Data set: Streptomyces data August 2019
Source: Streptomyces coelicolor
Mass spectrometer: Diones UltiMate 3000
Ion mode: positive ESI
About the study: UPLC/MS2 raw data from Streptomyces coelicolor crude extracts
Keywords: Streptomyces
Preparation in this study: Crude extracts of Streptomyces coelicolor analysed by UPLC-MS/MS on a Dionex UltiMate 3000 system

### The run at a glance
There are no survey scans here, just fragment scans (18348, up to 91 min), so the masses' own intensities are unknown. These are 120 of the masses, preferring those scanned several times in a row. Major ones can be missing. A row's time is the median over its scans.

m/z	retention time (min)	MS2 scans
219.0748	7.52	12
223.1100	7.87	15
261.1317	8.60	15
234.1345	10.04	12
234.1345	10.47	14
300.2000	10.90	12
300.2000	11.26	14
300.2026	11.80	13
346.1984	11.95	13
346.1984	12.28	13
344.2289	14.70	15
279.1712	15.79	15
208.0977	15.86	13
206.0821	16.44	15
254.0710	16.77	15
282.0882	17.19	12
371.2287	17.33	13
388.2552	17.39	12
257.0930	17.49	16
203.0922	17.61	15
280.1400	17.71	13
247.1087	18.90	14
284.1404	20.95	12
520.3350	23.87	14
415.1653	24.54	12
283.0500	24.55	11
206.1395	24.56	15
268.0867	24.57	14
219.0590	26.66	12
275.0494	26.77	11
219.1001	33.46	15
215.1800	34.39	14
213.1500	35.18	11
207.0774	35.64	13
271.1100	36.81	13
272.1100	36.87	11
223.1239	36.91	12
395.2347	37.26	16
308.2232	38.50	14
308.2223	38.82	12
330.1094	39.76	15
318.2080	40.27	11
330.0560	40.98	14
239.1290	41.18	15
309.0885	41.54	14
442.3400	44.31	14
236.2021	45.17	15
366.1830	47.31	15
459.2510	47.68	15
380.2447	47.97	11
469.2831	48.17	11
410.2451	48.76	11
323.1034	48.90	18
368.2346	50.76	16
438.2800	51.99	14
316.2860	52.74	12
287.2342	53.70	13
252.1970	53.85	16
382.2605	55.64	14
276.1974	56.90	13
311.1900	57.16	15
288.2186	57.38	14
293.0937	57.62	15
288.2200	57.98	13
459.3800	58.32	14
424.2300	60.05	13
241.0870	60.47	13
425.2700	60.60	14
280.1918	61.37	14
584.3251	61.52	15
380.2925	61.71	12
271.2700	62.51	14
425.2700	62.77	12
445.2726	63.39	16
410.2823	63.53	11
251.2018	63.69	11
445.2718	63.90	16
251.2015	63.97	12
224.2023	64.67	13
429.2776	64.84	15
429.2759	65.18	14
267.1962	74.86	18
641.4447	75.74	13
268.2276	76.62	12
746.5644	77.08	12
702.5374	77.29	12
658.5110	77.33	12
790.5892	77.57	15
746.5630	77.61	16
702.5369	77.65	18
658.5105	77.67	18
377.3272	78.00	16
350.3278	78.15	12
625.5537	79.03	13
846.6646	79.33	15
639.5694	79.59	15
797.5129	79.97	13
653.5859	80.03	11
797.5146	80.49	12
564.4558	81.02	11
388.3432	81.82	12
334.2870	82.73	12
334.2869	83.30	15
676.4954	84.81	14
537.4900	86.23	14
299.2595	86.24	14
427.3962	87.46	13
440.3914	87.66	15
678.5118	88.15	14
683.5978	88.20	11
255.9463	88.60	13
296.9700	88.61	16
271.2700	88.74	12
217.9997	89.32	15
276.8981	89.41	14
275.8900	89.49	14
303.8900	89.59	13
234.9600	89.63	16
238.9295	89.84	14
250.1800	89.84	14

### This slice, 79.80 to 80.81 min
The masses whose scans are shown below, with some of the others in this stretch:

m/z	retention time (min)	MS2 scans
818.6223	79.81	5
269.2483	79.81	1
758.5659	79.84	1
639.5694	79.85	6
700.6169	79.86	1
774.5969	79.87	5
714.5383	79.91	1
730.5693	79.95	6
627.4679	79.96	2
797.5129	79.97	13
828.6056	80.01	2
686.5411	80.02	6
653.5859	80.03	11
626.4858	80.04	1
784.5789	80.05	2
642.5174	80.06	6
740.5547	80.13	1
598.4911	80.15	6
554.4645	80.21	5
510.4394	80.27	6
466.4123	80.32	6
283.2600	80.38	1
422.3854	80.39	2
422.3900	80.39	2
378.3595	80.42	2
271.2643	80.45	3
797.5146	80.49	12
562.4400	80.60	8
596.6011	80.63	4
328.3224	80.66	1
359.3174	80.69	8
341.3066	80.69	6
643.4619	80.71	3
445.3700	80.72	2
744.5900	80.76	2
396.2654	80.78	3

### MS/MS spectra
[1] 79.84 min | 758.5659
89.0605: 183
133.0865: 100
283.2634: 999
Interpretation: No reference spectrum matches. No formula scored well. Low-mass fragments fit 133.0865 C6H13O3+, 89.0605 C4H9O2+. Often a marker: 89.0605 (polyethylene glycol unit); isomers are possible.

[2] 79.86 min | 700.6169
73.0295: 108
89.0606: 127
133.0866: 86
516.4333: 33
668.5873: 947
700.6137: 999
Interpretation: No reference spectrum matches. No formula scored well. Low-mass fragments fit 133.0866 C6H13O3+, 89.0606 C4H9O2+, 73.0295 C3H5O2+.

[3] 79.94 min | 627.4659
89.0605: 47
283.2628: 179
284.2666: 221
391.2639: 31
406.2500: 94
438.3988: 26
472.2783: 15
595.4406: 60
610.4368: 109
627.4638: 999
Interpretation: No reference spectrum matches. No formula scored well. Neutral losses: CH4O to 595.4406. Low-mass fragments fit 89.0605 C4H9O2+. Often a marker: 89.0605 (polyethylene glycol unit); isomers are possible.

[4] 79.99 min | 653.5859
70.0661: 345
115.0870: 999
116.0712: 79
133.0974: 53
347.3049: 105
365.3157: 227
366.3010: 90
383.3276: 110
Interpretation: Ion C39H77N2O5+, likely [M+H]+ of C39H76N2O5; structure open. Class: Carboxylic acids and derivatives.
Candidates for C39H76N2O5 [M+H]+, with the chance of each: CCCCCCCCCCCCCCCCC(=O)OC(CCCCCCCCCCCCCC)CC(=O)NC(CCCN)C(=O)O 0.15; CC(C)CCCCCCCCCCCCCC(=O)OC(CCCCCCCCCCCC(C)C)CC(=O)NC(CCCN)C(=O)O (in silico) 0.06; CCCCCCCCCCCCCCCCC(=O)OC(CCCCCCCC)CCCCCCCC(=O)NC(CCCN)C(=O)O 0.03; not listed 0.76

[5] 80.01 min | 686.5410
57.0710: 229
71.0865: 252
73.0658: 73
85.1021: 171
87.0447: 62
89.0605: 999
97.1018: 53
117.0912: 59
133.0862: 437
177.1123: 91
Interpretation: Tentatively CCCCCCCCCCCCCCCOCCOCCOCCOCCOCCOCCOCCOCCOCCOCCO or a related isomer (C35H72O11, [M+NH4]+). Class: Organooxygen compounds.
Candidates for C35H72O11 [M+NH4]+, with the chance of each: CCCCCCCCCCCCCCCOCCOCCOCCOCCOCCOCCOCCOCCOCCOCCO 0.40; not listed 0.60

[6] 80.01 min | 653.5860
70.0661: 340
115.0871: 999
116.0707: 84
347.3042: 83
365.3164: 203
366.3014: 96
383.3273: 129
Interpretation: Ion C39H77N2O5+, likely [M+H]+ of C39H76N2O5; structure open. Class: Carboxylic acids and derivatives.
Candidates for C39H76N2O5 [M+H]+, with the chance of each: CCCCCCCCCCCCCCCCC(=O)OC(CCCCCCCCCCCCCC)CC(=O)NC(CCCN)C(=O)O 0.15; CC(C)CCCCCCCCCCCCCC(=O)OC(CCCCCCCCCCCC(C)C)CC(=O)NC(CCCN)C(=O)O (in silico) 0.06; CCCCCCCCCCCCCCCCC(=O)OC(CCCCCCCC)CCCCCCCC(=O)NC(CCCN)C(=O)O 0.03; not listed 0.76

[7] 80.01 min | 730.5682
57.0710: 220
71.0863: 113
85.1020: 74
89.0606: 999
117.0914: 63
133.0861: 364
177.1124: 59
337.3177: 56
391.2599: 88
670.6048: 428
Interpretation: Tentatively CCCCCCCCCCCCCCCOCCOCCOCCOCCOCCOCCOCCOCCOCCOCCOCCO or a related isomer (C37H76O12, [M+NH4]+). Class: Organooxygen compounds.

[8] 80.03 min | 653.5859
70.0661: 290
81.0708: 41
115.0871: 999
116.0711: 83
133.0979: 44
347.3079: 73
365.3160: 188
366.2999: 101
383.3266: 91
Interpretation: Ion C39H77N2O5+, likely [M+H]+ of C39H76N2O5; structure open. Class: Carboxylic acids and derivatives.
Candidates for C39H76N2O5 [M+H]+, with the chance of each: CCCCCCCCCCCCCCCCC(=O)OC(CCCCCCCCCCCCCC)CC(=O)NC(CCCN)C(=O)O 0.15; CC(C)CCCCCCCCCCCCCC(=O)OC(CCCCCCCCCCCC(C)C)CC(=O)NC(CCCN)C(=O)O (in silico) 0.06; CCCCCCCCCCCCCCCCC(=O)OC(CCCCCCCC)CCCCCCCC(=O)NC(CCCN)C(=O)O 0.03; not listed 0.76

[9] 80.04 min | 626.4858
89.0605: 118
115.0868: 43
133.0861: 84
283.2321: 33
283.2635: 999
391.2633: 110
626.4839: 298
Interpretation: Fragments: 133.0861 C6H13O3+, 89.0605 C4H9O2+. Ion formula C32H68NO10+; adduct and structure open.

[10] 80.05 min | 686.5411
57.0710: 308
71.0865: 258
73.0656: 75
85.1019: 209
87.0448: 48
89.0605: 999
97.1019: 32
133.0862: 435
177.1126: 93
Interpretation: Peaks explained: 133.0862 C6H13O3+, 89.0605 C4H9O2+, 71.0865 C5H11+, 57.0710 C4H9+. Tentatively CCCCCCCCCCCCCCCOCCOCCOCCOCCOCCOCCOCCOCCOCCOCCO or a related isomer (C35H72O11, [M+NH4]+). Class: Organooxygen compounds.
Candidates for C35H72O11 [M+NH4]+, with the chance of each: CCCCCCCCCCCCCCCOCCOCCOCCOCCOCCOCCOCCOCCOCCOCCO 0.40; not listed 0.60

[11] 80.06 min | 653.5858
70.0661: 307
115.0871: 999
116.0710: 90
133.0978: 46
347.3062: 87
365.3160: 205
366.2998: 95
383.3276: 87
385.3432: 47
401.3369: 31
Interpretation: Fragments: 116.0710 C5H10NO2+, 115.0871 C5H11N2O+, 70.0661 C4H8N+. Ion C39H77N2O5+, likely [M+H]+ of C39H76N2O5; structure open. Class: Carboxylic acids and derivatives.
Candidates for C39H76N2O5 [M+H]+, with the chance of each: CCCCCCCCCCCCCCCCC(=O)OC(CCCCCCCCCCCCCC)CC(=O)NC(CCCN)C(=O)O 0.15; CC(C)CCCCCCCCCCCCCC(=O)OC(CCCCCCCCCCCC(C)C)CC(=O)NC(CCCN)C(=O)O (in silico) 0.06; CCCCCCCCCCCCCCCCC(=O)OC(CCCCCCCC)CCCCCCCC(=O)NC(CCCN)C(=O)O 0.03; not listed 0.76

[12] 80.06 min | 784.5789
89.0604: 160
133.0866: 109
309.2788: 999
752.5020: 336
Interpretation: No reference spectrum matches. No formula scored well. Low-mass fragments fit 133.0866 C6H13O3+, 89.0604 C4H9O2+. Often a marker: 89.0604 (polyethylene glycol unit); isomers are possible.

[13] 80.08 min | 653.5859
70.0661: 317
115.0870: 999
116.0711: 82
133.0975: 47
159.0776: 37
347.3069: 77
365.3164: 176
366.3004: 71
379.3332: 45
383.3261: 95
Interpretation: Ion C39H77N2O5+, likely [M+H]+ of C39H76N2O5; structure open. Class: Carboxylic acids and derivatives.
Candidates for C39H76N2O5 [M+H]+, with the chance of each: CCCCCCCCCCCCCCCCC(=O)OC(CCCCCCCCCCCCCC)CC(=O)NC(CCCN)C(=O)O 0.15; CC(C)CCCCCCCCCCCCCC(=O)OC(CCCCCCCCCCCC(C)C)CC(=O)NC(CCCN)C(=O)O (in silico) 0.06; CCCCCCCCCCCCCCCCC(=O)OC(CCCCCCCC)CCCCCCCC(=O)NC(CCCN)C(=O)O 0.03; not listed 0.76

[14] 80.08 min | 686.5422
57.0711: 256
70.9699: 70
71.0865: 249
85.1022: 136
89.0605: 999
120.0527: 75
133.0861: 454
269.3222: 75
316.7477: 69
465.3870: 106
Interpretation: Tentatively CCCCCCCCCCCCCCCOCCOCCOCCOCCOCCOCCOCCOCCOCCOCCO or a related isomer (C35H72O11, [M+NH4]+). Class: Organooxygen compounds. A better scan would help confirm this.
Candidates for C35H72O11 [M+NH4]+, with the chance of each: CCCCCCCCCCCCCCCOCCOCCOCCOCCOCCOCCOCCOCCOCCOCCO 0.36; not listed 0.64

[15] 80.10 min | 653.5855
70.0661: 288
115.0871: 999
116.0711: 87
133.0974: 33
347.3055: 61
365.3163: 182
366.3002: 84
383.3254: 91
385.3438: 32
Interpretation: Ion C39H77N2O5+, likely [M+H]+ of C39H76N2O5; structure open. Class: Carboxylic acids and derivatives.
Candidates for C39H76N2O5 [M+H]+, with the chance of each: CCCCCCCCCCCCCCCCC(=O)OC(CCCCCCCCCCCCCC)CC(=O)NC(CCCN)C(=O)O 0.15; CC(C)CCCCCCCCCCCCCC(=O)OC(CCCCCCCCCCCC(C)C)CC(=O)NC(CCCN)C(=O)O (in silico) 0.06; CCCCCCCCCCCCCCCCC(=O)OC(CCCCCCCC)CCCCCCCC(=O)NC(CCCN)C(=O)O 0.03; not listed 0.76

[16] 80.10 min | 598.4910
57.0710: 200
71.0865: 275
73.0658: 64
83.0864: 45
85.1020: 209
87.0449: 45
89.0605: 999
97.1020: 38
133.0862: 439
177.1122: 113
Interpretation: Tentatively CCCCCCCCCCCCCCCOCCOCCOCCOCCOCCOCCOCCOCCO or a related isomer (C31H64O9, [M+NH4]+). Class: Organooxygen compounds.

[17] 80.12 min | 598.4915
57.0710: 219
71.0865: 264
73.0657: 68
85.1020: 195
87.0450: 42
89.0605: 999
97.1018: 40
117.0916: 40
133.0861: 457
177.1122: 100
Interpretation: Tentatively CCCCCCCCCCCCCCCOCCOCCOCCOCCOCCOCCOCCOCCO or a related isomer (C31H64O9, [M+NH4]+). Class: Organooxygen compounds.

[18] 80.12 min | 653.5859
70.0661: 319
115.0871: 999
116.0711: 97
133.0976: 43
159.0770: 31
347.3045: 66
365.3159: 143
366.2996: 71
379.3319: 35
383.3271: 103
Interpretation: Ion C39H77N2O5+, likely [M+H]+ of C39H76N2O5; structure open. Class: Carboxylic acids and derivatives.
Candidates for C39H76N2O5 [M+H]+, with the chance of each: CCCCCCCCCCCCCCCCC(=O)OC(CCCCCCCCCCCCCC)CC(=O)NC(CCCN)C(=O)O 0.15; CC(C)CCCCCCCCCCCCCC(=O)OC(CCCCCCCCCCCC(C)C)CC(=O)NC(CCCN)C(=O)O (in silico) 0.06; CCCCCCCCCCCCCCCCC(=O)OC(CCCCCCCC)CCCCCCCC(=O)NC(CCCN)C(=O)O 0.03; not listed 0.76

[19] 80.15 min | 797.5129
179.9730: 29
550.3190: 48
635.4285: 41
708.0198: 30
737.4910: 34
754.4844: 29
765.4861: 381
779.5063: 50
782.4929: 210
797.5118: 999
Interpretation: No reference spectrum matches. No formula scored well. Neutral losses: H2O to 779.5063, CH4O to 765.4861.

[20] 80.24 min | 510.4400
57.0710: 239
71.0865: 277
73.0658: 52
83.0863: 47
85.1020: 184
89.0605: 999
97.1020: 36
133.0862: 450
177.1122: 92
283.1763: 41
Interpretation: Tentatively CCCCCCCCCCCCCCCOCCOCCOCCOCCOCCOCCO or a related isomer (C27H56O7, [M+NH4]+). Class: Organooxygen compounds.

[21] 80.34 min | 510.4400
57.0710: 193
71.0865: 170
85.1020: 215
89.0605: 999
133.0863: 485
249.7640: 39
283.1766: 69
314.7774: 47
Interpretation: Tentatively CCCCCCCCCCCCCCCOCCOCCOCCOCCOCCOCCO or a related isomer (C27H56O7, [M+NH4]+). Class: Organooxygen compounds.

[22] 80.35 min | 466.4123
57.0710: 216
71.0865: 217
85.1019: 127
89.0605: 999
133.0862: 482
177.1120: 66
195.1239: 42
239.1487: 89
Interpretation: Tentatively CCCCCCCCCCCCCCCOCCOCCOCCOCCOCCO or a related isomer (C25H52O6, [M+NH4]+). Class: Organooxygen compounds.

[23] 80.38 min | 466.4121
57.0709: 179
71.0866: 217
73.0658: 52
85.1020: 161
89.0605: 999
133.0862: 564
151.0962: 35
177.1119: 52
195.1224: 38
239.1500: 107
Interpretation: Assigned ions: 239.1500 C10H23O6+, 85.1020 C6H13+, 73.0658 C4H9O+, 71.0866 C5H11+, 57.0709 C4H9+. Tentatively CCCCCCCCCCCCCCCOCCOCCOCCOCCOCCO or a related isomer (C25H52O6, [M+NH4]+). Class: Organooxygen compounds.

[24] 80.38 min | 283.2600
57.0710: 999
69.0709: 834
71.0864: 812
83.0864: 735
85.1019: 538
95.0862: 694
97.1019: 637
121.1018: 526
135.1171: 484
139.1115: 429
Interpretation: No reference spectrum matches. No formula scored well. Low-mass fragments fit 83.0864 C6H11+, 71.0864 C5H11+, 69.0709 C5H9+.

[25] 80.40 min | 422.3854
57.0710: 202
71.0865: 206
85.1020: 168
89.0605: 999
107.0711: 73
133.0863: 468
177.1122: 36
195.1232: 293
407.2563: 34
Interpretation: Tentatively 2-[2-[2-(2-pentadecoxyethoxy)ethoxy]ethoxy]ethanol, CCCCCCCCCCCCCCCOCCOCCOCCOCCO or a related isomer (C23H48O5, [M+NH4]+). Class: Organooxygen compounds.

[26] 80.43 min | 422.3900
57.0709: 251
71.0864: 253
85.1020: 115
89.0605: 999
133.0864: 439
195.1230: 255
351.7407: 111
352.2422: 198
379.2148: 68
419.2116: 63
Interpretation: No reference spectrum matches. No formula scored well. Low-mass fragments fit 89.0605 C4H9O2+, 85.1020 C6H13+, 71.0864 C5H11+. Often a marker: 89.0605 (polyethylene glycol unit); isomers are possible.

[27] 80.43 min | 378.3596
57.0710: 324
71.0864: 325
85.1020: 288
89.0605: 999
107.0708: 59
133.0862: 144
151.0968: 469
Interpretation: Tentatively 2-[2-(2-pentadecoxyethoxy)ethoxy]ethanol, CCCCCCCCCCCCCCCOCCOCCOCCO or a related isomer (C21H44O4, [M+NH4]+). Class: Organooxygen compounds.

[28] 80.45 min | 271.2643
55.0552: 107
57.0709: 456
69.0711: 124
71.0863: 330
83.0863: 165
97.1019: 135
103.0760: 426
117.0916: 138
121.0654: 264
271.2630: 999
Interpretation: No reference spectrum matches. No formula scored well. Low-mass fragments fit 117.0916 C6H13O2+, 103.0760 C5H11O2+, 97.1019 C7H13+, 83.0863 C6H11+, 71.0863 C5H11+.

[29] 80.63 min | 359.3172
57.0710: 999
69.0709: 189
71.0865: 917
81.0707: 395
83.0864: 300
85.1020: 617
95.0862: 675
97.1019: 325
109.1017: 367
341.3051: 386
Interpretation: Lipid MG 18:0 (C21H42O4, [M+H]+), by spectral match. Compound class: monoacylglycerol.

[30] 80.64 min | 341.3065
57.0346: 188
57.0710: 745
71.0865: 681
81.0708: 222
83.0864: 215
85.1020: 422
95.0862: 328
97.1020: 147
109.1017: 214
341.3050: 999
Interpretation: Appears at about the same time as scan 29, and together they fit one molecule, C21H42O4, as [M+H]+ there and [M+H-H2O]+ here. Likely the lipid MG 18:0 (C21H42O4, [M+H-H2O]+).

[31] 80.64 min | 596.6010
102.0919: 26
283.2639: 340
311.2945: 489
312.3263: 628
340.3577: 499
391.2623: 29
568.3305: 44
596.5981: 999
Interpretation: Ion formula probably C38H78NO3+. A better scan would help confirm this.

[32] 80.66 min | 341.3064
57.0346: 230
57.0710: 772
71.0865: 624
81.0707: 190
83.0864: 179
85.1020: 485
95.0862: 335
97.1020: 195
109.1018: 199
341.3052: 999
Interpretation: Comes out with scan 29, and the two masses fit one molecule, C21H42O4, as [M+H]+ there and [M+H-H2O]+ here. Peaks explained: 109.1018 C8H13+, 95.0862 C7H11+, 85.1020 C6H13+, 71.0865 C5H11+, 57.0710 C4H9+, 57.0346 C3H5O+. Likely the lipid MG 18:0 (C21H42O4, [M+H-H2O]+).

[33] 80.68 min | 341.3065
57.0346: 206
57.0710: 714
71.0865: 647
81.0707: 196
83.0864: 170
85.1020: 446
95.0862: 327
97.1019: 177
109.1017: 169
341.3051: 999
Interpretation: Elutes with scan 29, and together they fit one molecule, C21H42O4, as [M+H]+ there and [M+H-H2O]+ here. Assigned product ions: 71.0865 C5H11+, 57.0710 C4H9+. Likely the lipid MG 18:0 (C21H42O4, [M+H-H2O]+).

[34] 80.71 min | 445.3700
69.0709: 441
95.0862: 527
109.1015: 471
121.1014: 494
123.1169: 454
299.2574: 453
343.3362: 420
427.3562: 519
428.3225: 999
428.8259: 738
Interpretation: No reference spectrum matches. No formula scored well. Low-mass fragments fit 121.1014 C9H13+, 109.1015 C8H13+, 95.0862 C7H11+, 69.0709 C5H9+.

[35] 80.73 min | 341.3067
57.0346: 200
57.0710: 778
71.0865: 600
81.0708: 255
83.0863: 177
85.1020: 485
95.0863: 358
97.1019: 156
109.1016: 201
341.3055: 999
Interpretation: Appears at about the same time as scan 29, and together they fit one molecule, C21H42O4, as [M+H]+ there and [M+H-H2O]+ here. Fragments: 85.1020 C6H13+, 71.0865 C5H11+, 57.0710 C4H9+. Likely the lipid MG 18:0 (C21H42O4, [M+H-H2O]+).

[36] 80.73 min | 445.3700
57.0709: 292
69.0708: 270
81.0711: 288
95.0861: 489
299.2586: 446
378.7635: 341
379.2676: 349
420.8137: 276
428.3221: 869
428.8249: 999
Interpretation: Ion formula probably C29H49O3+.

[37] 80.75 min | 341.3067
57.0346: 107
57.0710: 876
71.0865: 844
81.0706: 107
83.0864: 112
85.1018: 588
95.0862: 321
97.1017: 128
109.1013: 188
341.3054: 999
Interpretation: Appears at about the same time as scan 29, and the two masses fit one molecule, C21H42O4, as [M+H]+ there and [M+H-H2O]+ here. Assigned product ions: 95.0862 C7H11+, 85.1018 C6H13+, 71.0865 C5H11+, 57.0710 C4H9+. Likely the lipid MG 18:0 (C21H42O4, [M+H-H2O]+).

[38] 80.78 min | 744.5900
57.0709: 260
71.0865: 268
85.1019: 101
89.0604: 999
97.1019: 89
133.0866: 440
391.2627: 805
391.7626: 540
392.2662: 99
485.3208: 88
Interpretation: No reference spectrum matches. No formula scored well. Low-mass fragments fit 133.0866 C6H13O3+, 89.0604 C4H9O2+, 85.1019 C6H13+, 71.0865 C5H11+, 57.0709 C4H9+. Often a marker: 133.0866 (polyethylene glycol unit), 89.0604 (polyethylene glycol unit); isomers are possible.

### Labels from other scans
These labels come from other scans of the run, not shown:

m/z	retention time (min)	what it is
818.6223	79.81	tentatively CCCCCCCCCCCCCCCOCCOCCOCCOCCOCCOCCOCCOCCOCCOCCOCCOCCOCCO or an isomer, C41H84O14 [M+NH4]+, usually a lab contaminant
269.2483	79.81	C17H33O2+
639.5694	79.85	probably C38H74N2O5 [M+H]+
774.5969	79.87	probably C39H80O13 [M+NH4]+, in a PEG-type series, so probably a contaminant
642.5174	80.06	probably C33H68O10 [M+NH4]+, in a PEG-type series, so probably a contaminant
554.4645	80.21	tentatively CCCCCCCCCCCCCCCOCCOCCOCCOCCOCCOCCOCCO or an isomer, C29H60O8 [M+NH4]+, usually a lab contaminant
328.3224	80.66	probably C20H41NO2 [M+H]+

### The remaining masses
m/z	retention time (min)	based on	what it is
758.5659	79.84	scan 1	unknown
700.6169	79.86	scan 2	unknown
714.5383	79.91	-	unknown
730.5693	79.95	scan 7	tentatively CCCCCCCCCCCCCCCOCCOCCOCCOCCOCCOCCOCCOCCOCCOCCOCCO or an isomer, C37H76O12 [M+NH4]+, usually a lab contaminant
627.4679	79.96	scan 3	unknown
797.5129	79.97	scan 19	unknown
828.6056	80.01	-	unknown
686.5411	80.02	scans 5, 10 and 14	tentatively CCCCCCCCCCCCCCCOCCOCCOCCOCCOCCOCCOCCOCCOCCOCCO or an isomer, C35H72O11 [M+NH4]+, usually a lab contaminant
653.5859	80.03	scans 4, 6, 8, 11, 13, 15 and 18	probably C39H76N2O5 [M+H]+
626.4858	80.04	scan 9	probably C32H68NO10+
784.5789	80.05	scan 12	unknown
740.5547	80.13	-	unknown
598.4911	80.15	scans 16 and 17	tentatively CCCCCCCCCCCCCCCOCCOCCOCCOCCOCCOCCOCCOCCO or an isomer, C31H64O9 [M+NH4]+, usually a lab contaminant
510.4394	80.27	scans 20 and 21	tentatively CCCCCCCCCCCCCCCOCCOCCOCCOCCOCCOCCO or an isomer, C27H56O7 [M+NH4]+, usually a lab contaminant
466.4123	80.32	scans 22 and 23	tentatively CCCCCCCCCCCCCCCOCCOCCOCCOCCOCCO or an isomer, C25H52O6 [M+NH4]+, usually a lab contaminant
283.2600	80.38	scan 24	unknown
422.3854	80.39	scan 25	tentatively 2-[2-[2-(2-pentadecoxyethoxy)ethoxy]ethoxy]ethanol or an isomer, C23H48O5 [M+NH4]+, usually a lab contaminant
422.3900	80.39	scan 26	unknown
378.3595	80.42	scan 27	tentatively 2-[2-(2-pentadecoxyethoxy)ethoxy]ethanol or an isomer, C21H44O4 [M+NH4]+, usually a lab contaminant
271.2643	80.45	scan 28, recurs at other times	unknown (perhaps background, or a peak's tail)
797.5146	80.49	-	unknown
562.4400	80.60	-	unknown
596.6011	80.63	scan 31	tentatively C38H78NO3+
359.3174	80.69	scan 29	putatively MG 18:0, C21H42O4 [M+H]+
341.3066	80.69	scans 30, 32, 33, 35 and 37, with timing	probably [M+H-H2O]+ of the molecule that gives 359.3174 (putatively MG 18:0)
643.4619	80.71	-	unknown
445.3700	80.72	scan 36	tentatively C29H49O3+
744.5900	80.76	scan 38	unknown
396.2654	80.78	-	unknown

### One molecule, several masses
- At 80.69 min, 2 masses probably come from one molecule, putatively MG 18:0 (C21H42O4): 359.3174 [M+H]+ and 341.3066 [M+H-H2O]+.